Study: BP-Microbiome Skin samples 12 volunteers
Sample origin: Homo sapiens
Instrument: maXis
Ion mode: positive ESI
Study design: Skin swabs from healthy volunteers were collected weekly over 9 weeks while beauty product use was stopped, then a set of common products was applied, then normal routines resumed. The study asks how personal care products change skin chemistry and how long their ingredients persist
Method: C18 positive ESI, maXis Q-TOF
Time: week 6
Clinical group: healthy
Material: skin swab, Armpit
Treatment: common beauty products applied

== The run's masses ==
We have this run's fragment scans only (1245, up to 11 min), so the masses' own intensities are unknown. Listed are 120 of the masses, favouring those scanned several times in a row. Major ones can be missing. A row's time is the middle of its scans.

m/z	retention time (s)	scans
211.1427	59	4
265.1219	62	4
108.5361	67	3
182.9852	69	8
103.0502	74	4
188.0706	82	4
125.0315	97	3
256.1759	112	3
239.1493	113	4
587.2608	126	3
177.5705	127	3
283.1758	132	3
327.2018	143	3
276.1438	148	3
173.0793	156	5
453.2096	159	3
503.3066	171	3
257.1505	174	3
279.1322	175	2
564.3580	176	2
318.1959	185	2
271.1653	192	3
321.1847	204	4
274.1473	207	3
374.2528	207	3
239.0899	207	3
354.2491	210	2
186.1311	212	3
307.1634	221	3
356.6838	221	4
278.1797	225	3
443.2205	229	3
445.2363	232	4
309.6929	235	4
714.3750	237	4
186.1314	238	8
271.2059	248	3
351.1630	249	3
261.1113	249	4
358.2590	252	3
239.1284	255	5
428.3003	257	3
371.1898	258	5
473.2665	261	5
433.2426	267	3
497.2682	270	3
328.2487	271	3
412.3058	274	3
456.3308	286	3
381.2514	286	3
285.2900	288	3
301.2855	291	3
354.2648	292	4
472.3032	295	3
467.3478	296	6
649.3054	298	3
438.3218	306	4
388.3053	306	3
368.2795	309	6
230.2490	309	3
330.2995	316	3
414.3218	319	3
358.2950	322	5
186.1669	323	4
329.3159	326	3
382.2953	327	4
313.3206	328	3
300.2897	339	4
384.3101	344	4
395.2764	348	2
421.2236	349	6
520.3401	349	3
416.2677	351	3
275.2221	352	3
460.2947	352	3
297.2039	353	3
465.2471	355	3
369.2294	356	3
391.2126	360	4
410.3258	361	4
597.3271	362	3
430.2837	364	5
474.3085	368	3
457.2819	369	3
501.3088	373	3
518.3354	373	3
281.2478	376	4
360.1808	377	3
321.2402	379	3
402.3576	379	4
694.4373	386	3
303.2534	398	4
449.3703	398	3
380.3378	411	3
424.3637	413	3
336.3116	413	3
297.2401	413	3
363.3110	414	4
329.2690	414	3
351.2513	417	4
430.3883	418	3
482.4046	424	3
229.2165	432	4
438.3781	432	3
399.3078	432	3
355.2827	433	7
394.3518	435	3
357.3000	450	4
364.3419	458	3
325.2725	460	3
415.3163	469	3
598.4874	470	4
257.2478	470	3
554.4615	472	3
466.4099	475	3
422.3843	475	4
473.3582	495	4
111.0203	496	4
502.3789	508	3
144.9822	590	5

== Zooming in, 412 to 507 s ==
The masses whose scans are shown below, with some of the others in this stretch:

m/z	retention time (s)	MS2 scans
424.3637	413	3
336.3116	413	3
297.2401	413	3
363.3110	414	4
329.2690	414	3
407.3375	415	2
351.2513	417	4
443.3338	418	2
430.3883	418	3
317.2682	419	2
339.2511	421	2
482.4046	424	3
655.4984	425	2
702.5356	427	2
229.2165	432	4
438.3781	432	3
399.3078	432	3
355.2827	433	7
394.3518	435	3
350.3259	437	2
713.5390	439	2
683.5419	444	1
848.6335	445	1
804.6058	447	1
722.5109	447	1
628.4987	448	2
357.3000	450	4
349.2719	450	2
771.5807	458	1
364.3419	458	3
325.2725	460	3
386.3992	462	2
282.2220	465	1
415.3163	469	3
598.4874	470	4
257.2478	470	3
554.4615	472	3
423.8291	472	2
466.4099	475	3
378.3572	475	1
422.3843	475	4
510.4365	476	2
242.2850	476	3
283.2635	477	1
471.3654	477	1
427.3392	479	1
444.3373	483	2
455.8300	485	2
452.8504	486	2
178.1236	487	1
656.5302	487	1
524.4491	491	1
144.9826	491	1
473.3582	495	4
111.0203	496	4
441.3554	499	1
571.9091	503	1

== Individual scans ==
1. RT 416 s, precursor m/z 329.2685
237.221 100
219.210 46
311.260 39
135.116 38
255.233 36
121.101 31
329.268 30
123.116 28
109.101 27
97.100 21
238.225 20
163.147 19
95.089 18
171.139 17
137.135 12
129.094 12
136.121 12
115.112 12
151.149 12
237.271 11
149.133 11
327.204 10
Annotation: The ion is C19H37O4+.
Assigned peaks: 329.268 = C19H37O4+ precursor; 311.260 = C19H35O3+ loss of H2O; 255.233 = C16H31O2+ loss of C3H6O2; 237.221 = C16H29O+ loss of C3H8O3; 219.210 = C16H27+; 171.139 = C10H19O2+; 163.147 = C12H19+; 151.149 = C11H19+; 149.133 = C11H17+; 135.116 = C10H15+; 123.116 = C9H15+; 121.101 = C9H13+; 115.112 = C7H15O+; 109.101 = C8H13+

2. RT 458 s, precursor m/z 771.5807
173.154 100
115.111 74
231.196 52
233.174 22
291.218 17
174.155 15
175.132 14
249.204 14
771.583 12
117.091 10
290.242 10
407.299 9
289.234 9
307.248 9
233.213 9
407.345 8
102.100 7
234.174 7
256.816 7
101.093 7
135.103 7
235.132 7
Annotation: Ion C40H83O13+, likely [M+H]+ of C40H82O13; structure open. Class: Organooxygen compounds.
Assigned peaks: 771.583 = C40H83O13+ precursor; 407.299 = C21H43O7+; 307.248 = C16H35O5+; 291.218 = C15H31O5+; 289.234 = C16H33O4+; 249.204 = C13H29O4+; 235.132 = C14H19O3+; 233.213 = C13H29O3+; 233.174 = C12H25O4+; 231.196 = C13H27O3+; 175.132 = C9H19O3+; 173.154 = C10H21O2+; 135.103 = C6H15O3+; 117.091 = C6H13O2+; 115.111 = C7H15O+
Candidates for C40H82O13 [M+H]+, with the chance of each: CCCCOC(C)COC(C)COC(C)COC(C)COC(C)COC(C)COC(C)COC(C)COC(C)COC(C)COC(C)COC(C)CO (0.13); CCCCOCC(C)OCC(C)OCC(C)OCC(C)OCC(C)OCC(C)OCC(C)OCC(C)OCC(C)OCC(C)OCC(C)OCC(C)O (0.13); not listed (0.74)

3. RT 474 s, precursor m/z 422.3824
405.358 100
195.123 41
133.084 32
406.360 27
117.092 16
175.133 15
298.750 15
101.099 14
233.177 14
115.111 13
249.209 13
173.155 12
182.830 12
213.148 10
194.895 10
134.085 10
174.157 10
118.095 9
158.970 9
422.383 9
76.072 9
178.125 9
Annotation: Ion C23H52NO5+, likely [M+NH4]+ of C23H48O5; structure open. This scan alone may not settle the call.
Assigned peaks: 422.383 = C23H52NO5+ precursor; 405.358 = C23H49O5+ loss of NH3; 213.148 = C12H21O3+; 195.123 = C8H19O5+; 175.133 = C9H19O3+; 117.092 = C6H13O2+; 115.111 = C7H15O+
Candidates for C23H48O5 [M+NH4]+, with the chance of each: 2-[2-[2-(2-pentadecoxyethoxy)ethoxy]ethoxy]ethanol, CCCCCCCCCCCCCCCOCCOCCOCCOCCO (0.30); not listed (0.70)

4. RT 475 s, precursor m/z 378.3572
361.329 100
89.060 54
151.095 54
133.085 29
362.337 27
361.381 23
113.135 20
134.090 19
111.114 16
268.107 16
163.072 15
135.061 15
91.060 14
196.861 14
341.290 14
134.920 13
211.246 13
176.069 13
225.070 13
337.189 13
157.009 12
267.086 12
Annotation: Ion formula probably C21H48NO4+. This scan alone may not settle the call. Much of the strong signal is not assigned to this ion.

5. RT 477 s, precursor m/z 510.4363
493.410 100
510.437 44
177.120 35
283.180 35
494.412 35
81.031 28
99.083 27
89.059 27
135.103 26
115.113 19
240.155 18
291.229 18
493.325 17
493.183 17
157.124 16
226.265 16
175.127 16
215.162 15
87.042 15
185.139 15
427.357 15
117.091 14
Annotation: The ion is C27H60NO7+. This scan alone may not settle the call. Much of the strong signal is not assigned to this ion.

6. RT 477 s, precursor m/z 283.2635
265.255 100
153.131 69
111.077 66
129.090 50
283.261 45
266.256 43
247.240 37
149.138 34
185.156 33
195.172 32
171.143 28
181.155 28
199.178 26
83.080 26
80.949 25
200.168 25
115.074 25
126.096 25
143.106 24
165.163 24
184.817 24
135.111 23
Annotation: The ion is C18H35O2+. Much of the strong signal is not assigned to this ion.

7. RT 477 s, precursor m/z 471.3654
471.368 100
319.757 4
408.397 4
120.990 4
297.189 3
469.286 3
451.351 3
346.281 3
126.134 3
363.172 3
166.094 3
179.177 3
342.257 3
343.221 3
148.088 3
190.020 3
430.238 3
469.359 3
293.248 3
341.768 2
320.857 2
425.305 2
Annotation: The ion is C25H52NaO6+. This ion alone may not settle the call.

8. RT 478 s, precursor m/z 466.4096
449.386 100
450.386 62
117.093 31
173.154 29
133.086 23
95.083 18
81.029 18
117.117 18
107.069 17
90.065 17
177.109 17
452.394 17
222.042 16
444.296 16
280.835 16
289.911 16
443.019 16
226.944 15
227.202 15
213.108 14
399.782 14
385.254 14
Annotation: The ion is C25H56NO6+. This scan alone may not settle the call. Much of the strong signal is not assigned to this ion.

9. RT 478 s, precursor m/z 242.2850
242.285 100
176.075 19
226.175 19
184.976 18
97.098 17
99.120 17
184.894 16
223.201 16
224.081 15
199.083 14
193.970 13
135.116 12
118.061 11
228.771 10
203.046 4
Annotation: The ion is C16H36N+. This scan alone may not settle the call. Much of the strong signal is not assigned to this ion.

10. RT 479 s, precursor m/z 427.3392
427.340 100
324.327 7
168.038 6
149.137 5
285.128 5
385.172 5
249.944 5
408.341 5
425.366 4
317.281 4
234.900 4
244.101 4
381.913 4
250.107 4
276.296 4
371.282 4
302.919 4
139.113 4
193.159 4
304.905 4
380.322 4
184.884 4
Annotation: Comes out with scan 3, and together they fit one molecule, C23H48O5, as [M+NH4]+ there and [M+Na]+ here. The ion is then C23H48NaO5+.

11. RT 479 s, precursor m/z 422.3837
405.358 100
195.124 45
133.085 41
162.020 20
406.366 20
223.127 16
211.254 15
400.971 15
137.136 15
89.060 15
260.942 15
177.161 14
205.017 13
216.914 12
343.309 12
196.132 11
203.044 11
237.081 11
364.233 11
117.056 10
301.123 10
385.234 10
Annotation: Ion C23H52NO5+, likely [M+NH4]+ of C23H48O5; structure open.

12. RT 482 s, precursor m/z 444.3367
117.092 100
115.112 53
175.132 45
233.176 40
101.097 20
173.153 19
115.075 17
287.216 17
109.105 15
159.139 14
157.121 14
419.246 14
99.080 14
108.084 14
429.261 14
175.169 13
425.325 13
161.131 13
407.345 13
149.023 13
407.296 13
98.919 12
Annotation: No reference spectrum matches. No formula scored well. Low-mass fragments fit 159.139 C9H19O2+.

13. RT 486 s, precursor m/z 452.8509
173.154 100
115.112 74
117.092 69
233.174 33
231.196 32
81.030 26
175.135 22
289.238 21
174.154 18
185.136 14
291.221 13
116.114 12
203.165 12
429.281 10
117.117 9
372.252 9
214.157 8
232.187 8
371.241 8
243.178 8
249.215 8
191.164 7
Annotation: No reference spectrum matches. No formula scored well. Low-mass fragments fit 117.092 C6H13O2+.

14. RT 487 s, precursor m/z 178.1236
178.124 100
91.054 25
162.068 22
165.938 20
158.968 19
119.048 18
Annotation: Ion formula probably C11H16NO+.

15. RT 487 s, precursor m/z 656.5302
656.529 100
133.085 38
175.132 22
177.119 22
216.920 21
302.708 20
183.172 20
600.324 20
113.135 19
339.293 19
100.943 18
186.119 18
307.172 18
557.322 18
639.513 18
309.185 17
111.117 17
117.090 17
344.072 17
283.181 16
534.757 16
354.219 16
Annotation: The ion is C34H74NO10+. This scan alone may not settle the call. Much of the strong signal is not assigned to this ion.

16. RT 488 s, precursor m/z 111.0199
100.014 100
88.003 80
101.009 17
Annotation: Ion formula probably C2H8O3P+. This scan alone may not settle the call.

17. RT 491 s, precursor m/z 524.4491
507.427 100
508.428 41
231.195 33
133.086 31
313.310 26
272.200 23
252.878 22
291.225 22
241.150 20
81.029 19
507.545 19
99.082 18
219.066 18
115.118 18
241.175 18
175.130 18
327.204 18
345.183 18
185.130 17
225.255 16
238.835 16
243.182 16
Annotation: Ion formula probably C28H62NO7+. This scan alone may not settle the call. Much of the strong signal is not assigned to this ion.

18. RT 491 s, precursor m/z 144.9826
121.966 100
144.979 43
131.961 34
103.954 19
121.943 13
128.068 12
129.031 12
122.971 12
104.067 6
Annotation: Probably not a sample metabolite as such: iron adduct ion, FeC3H7NO2+. This scan alone may not settle the call.

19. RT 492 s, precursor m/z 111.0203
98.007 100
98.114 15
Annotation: Ion formula probably C2H8O3P+. This scan alone may not settle the call.

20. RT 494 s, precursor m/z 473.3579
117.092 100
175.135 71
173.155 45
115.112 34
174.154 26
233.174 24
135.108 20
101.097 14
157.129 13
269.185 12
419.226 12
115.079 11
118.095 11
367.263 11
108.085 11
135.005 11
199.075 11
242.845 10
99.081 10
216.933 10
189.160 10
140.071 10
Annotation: Ion formula probably C30H49O4+. This ion alone may not settle the call.

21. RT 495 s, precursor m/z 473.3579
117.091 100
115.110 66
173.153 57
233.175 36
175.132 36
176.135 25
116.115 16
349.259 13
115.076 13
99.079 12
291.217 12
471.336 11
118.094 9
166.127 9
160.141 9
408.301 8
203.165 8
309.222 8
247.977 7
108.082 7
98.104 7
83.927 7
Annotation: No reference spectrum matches. No formula scored well. Low-mass fragments fit 115.076 C6H11O2+, 108.082 C7H10N+.

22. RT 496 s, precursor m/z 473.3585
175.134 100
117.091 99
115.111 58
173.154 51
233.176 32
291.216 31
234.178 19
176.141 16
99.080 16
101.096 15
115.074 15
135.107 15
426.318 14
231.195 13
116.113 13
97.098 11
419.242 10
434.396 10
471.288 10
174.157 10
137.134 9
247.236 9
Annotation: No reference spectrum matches. Tentative formulas, best first: C25H49N2O6+, score 0.26.

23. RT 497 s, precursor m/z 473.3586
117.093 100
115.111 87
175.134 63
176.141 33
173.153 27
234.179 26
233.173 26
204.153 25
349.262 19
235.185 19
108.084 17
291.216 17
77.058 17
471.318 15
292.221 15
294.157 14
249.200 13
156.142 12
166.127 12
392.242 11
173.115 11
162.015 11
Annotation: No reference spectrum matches. No formula scored well. Low-mass fragments fit 77.058 C3H9O2+.

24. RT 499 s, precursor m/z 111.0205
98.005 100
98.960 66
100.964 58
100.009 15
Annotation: Ion formula probably C2H8O3P+. This scan alone may not settle the call.

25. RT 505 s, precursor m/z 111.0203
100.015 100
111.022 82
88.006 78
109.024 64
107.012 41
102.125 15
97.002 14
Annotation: Ion formula probably C2H8O3P+. This scan alone may not settle the call.

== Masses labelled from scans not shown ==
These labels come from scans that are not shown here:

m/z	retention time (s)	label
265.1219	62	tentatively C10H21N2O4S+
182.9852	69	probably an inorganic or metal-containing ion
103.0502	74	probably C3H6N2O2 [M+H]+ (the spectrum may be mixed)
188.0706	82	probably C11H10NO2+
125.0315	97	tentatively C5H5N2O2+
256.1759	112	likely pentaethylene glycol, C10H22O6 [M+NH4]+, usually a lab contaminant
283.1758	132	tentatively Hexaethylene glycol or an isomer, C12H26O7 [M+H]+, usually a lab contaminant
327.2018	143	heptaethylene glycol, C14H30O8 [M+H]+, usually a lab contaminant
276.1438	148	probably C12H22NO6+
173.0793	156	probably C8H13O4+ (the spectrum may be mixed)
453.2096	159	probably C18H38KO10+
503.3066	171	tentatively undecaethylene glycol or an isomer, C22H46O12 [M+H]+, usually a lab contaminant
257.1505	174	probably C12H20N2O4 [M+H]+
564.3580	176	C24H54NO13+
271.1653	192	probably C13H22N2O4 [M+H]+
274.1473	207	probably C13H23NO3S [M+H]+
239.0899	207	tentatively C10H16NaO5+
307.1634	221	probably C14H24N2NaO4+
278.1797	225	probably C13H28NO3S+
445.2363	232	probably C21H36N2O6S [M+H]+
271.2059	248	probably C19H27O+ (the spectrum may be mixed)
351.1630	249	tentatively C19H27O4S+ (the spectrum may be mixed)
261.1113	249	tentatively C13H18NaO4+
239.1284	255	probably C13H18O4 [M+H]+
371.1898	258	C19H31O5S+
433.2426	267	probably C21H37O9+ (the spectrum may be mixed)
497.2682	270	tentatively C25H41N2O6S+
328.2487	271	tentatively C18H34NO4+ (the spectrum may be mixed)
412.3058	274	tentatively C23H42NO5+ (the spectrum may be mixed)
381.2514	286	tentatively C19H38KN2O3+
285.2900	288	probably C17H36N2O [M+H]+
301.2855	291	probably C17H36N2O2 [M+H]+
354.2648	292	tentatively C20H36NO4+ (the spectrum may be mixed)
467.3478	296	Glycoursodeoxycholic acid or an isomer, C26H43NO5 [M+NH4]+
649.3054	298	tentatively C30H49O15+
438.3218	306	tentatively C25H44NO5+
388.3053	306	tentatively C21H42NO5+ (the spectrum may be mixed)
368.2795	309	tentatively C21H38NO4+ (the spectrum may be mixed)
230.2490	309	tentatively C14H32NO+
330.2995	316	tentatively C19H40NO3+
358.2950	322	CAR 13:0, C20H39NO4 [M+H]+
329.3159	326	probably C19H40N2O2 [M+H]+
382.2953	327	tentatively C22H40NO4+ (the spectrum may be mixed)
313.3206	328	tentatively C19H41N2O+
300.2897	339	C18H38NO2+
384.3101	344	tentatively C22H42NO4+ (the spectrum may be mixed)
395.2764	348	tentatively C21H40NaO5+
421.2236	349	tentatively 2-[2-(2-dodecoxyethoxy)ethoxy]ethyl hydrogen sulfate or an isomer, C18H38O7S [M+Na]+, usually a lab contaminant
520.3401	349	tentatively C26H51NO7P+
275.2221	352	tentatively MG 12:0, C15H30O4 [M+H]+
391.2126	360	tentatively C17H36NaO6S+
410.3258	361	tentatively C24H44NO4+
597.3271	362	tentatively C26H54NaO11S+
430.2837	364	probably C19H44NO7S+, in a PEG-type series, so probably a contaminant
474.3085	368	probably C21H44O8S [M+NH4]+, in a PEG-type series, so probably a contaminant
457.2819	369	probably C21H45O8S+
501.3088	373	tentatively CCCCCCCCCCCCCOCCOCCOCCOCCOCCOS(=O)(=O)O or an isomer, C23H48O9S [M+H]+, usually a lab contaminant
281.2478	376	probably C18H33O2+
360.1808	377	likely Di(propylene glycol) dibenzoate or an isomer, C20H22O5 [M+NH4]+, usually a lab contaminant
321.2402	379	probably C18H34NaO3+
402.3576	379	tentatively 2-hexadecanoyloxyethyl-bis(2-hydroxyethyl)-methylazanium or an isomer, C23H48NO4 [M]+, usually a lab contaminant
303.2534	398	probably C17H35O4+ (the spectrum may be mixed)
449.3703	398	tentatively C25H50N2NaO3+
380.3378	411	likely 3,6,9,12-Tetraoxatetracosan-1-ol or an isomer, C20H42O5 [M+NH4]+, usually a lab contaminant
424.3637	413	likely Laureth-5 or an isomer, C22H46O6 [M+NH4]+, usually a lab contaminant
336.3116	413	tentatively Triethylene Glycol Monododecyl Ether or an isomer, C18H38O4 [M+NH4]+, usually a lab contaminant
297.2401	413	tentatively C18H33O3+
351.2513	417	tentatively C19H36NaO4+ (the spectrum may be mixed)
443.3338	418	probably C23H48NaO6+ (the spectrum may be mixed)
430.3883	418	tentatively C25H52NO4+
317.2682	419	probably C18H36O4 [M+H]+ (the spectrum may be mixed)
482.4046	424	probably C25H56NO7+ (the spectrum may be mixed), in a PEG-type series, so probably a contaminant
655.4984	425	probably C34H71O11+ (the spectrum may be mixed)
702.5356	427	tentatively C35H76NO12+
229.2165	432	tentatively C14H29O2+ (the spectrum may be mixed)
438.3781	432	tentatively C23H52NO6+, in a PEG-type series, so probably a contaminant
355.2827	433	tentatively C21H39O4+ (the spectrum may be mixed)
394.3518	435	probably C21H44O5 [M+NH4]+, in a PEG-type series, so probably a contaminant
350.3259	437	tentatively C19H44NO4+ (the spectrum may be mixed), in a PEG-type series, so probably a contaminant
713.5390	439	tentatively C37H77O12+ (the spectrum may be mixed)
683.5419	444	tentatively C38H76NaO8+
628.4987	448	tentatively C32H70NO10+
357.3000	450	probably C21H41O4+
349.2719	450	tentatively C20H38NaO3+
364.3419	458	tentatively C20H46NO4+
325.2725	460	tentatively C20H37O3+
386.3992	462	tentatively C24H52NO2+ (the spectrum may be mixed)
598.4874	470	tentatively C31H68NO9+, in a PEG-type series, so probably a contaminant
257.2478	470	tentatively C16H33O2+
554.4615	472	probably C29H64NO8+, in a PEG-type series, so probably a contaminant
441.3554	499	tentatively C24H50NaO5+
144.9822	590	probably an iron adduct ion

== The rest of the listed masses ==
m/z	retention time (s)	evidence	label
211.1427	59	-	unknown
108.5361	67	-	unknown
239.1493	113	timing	probably [M+H]+ of the molecule that gives 256.1759 (likely pentaethylene glycol), usually a lab contaminant
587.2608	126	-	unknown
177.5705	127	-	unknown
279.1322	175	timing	probably [M+Na]+ of the molecule that gives 257.1505 (C12H20N2O4)
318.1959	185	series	likely an ethoxylated polymer, one of a series 44.026 Da apart in neutral mass
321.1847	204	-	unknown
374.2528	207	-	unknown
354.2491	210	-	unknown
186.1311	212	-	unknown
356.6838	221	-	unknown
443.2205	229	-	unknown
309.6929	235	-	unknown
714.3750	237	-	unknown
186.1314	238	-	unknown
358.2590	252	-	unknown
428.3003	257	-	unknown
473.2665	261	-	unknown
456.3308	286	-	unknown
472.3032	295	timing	probably [M+Na]+ of the molecule that gives 467.3478 (Glycoursodeoxycholic acid or an isomer)
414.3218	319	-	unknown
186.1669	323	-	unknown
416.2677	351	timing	probably [M+NH4]+ of the molecule that gives 421.2236 (C18H38O7S), usually a lab contaminant
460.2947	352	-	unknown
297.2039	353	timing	probably [M+Na]+ of the molecule that gives 275.2221 (tentatively MG 12:0)
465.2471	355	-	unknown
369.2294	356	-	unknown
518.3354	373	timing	probably [M+NH4]+ of the molecule that gives 501.3088 (tentatively CCCCCCCCCCCCCOCCOCCOCCOCCOCCOS(=O)(=O)O or an isomer), usually a lab contaminant
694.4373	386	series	likely an ethoxylated polymer, one of a series 44.026 Da apart in neutral mass
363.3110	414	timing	probably [M+H]+ of the molecule that gives 380.3378 (likely 3,6,9,12-Tetraoxatetracosan-1-ol or an isomer), usually a lab contaminant
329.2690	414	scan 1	C19H37O4+
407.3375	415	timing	probably [M+H]+ of the molecule that gives 424.3637 (likely Laureth-5 or an isomer), usually a lab contaminant
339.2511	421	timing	probably [M+Na]+ of the molecule that gives 317.2682 (C18H36O4)
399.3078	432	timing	probably [M+Na]+ of the molecule that gives 394.3518 (C21H44O5), in a PEG-type series, so probably a contaminant
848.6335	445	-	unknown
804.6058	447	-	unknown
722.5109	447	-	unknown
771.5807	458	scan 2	probably C40H82O13 [M+H]+
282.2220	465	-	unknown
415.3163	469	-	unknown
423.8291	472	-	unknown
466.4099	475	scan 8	probably C25H56NO6+ (the spectrum may be mixed), in a PEG-type series, so probably a contaminant
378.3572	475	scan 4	tentatively C21H48NO4+ (the spectrum may be mixed), in a PEG-type series, so probably a contaminant
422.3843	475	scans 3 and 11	probably C23H48O5 [M+NH4]+, in a PEG-type series, so probably a contaminant
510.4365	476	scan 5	probably C27H60NO7+ (the spectrum may be mixed), in a PEG-type series, so probably a contaminant
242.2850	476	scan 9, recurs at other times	probably C16H36N+ (the spectrum may be mixed) (perhaps background, or a peak's tail)
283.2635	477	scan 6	probably C18H35O2+ (the spectrum may be mixed)
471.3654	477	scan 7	probably C25H52NaO6+
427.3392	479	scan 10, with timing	probably [M+Na]+ of the molecule that gives 422.3843 (C23H48O5), in a PEG-type series, so probably a contaminant
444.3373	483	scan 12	unknown
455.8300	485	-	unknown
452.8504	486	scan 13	unknown
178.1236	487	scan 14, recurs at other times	tentatively C11H16NO+ (perhaps background, or a peak's tail)
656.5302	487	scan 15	probably C34H74NO10+ (the spectrum may be mixed)
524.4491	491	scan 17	tentatively C28H62NO7+ (the spectrum may be mixed)
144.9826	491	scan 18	probably an iron adduct ion
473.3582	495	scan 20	tentatively C30H49O4+
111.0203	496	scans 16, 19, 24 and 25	tentatively C2H8O3P+
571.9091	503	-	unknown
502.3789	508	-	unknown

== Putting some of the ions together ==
- At 112 s, 2 masses probably come from one molecule, likely pentaethylene glycol (C10H22O6), usually a lab contaminant: 256.1759 [M+NH4]+ and 239.1493 [M+H]+.
- At 174 s, 2 masses probably come from one molecule, C12H20N2O4: 257.1505 [M+H]+ and 279.1322 [M+Na]+.
- At 296 s, 2 masses probably come from one molecule, Glycoursodeoxycholic acid or an isomer (C26H43NO5): 467.3478 [M+NH4]+ and 472.3032 [M+Na]+.
- At 349 s, 2 masses probably come from one molecule, tentatively 2-[2-(2-dodecoxyethoxy)ethoxy]ethyl hydrogen sulfate or an isomer (C18H38O7S), usually a lab contaminant: 421.2236 [M+Na]+ and 416.2677 [M+NH4]+.
- At 352 s, 2 masses probably come from one molecule, tentatively MG 12:0 (C15H30O4): 275.2221 [M+H]+ and 297.2039 [M+Na]+.
- At 373 s, 2 masses probably come from one molecule, tentatively CCCCCCCCCCCCCOCCOCCOCCOCCOCCOS(=O)(=O)O or an isomer (C23H48O9S), usually a lab contaminant: 501.3088 [M+H]+ and 518.3354 [M+NH4]+.
- At 411 s, 2 masses probably come from one molecule, likely 3,6,9,12-Tetraoxatetracosan-1-ol or an isomer (C20H42O5), usually a lab contaminant: 380.3378 [M+NH4]+ and 363.3110 [M+H]+.
- At 413 s, 2 masses probably come from one molecule, likely Laureth-5 or an isomer (C22H46O6), usually a lab contaminant: 424.3637 [M+NH4]+ and 407.3375 [M+H]+.
- At 419 s, 2 masses probably come from one molecule, C18H36O4: 317.2682 [M+H]+ and 339.2511 [M+Na]+.
- At 435 s, 2 masses probably come from one molecule, C21H44O5, in a PEG-type series, so probably a contaminant: 394.3518 [M+NH4]+ and 399.3078 [M+Na]+.
- At 475 s, 2 masses probably come from one molecule, C23H48O5, in a PEG-type series, so probably a contaminant: 422.3843 [M+NH4]+ and 427.3392 [M+Na]+.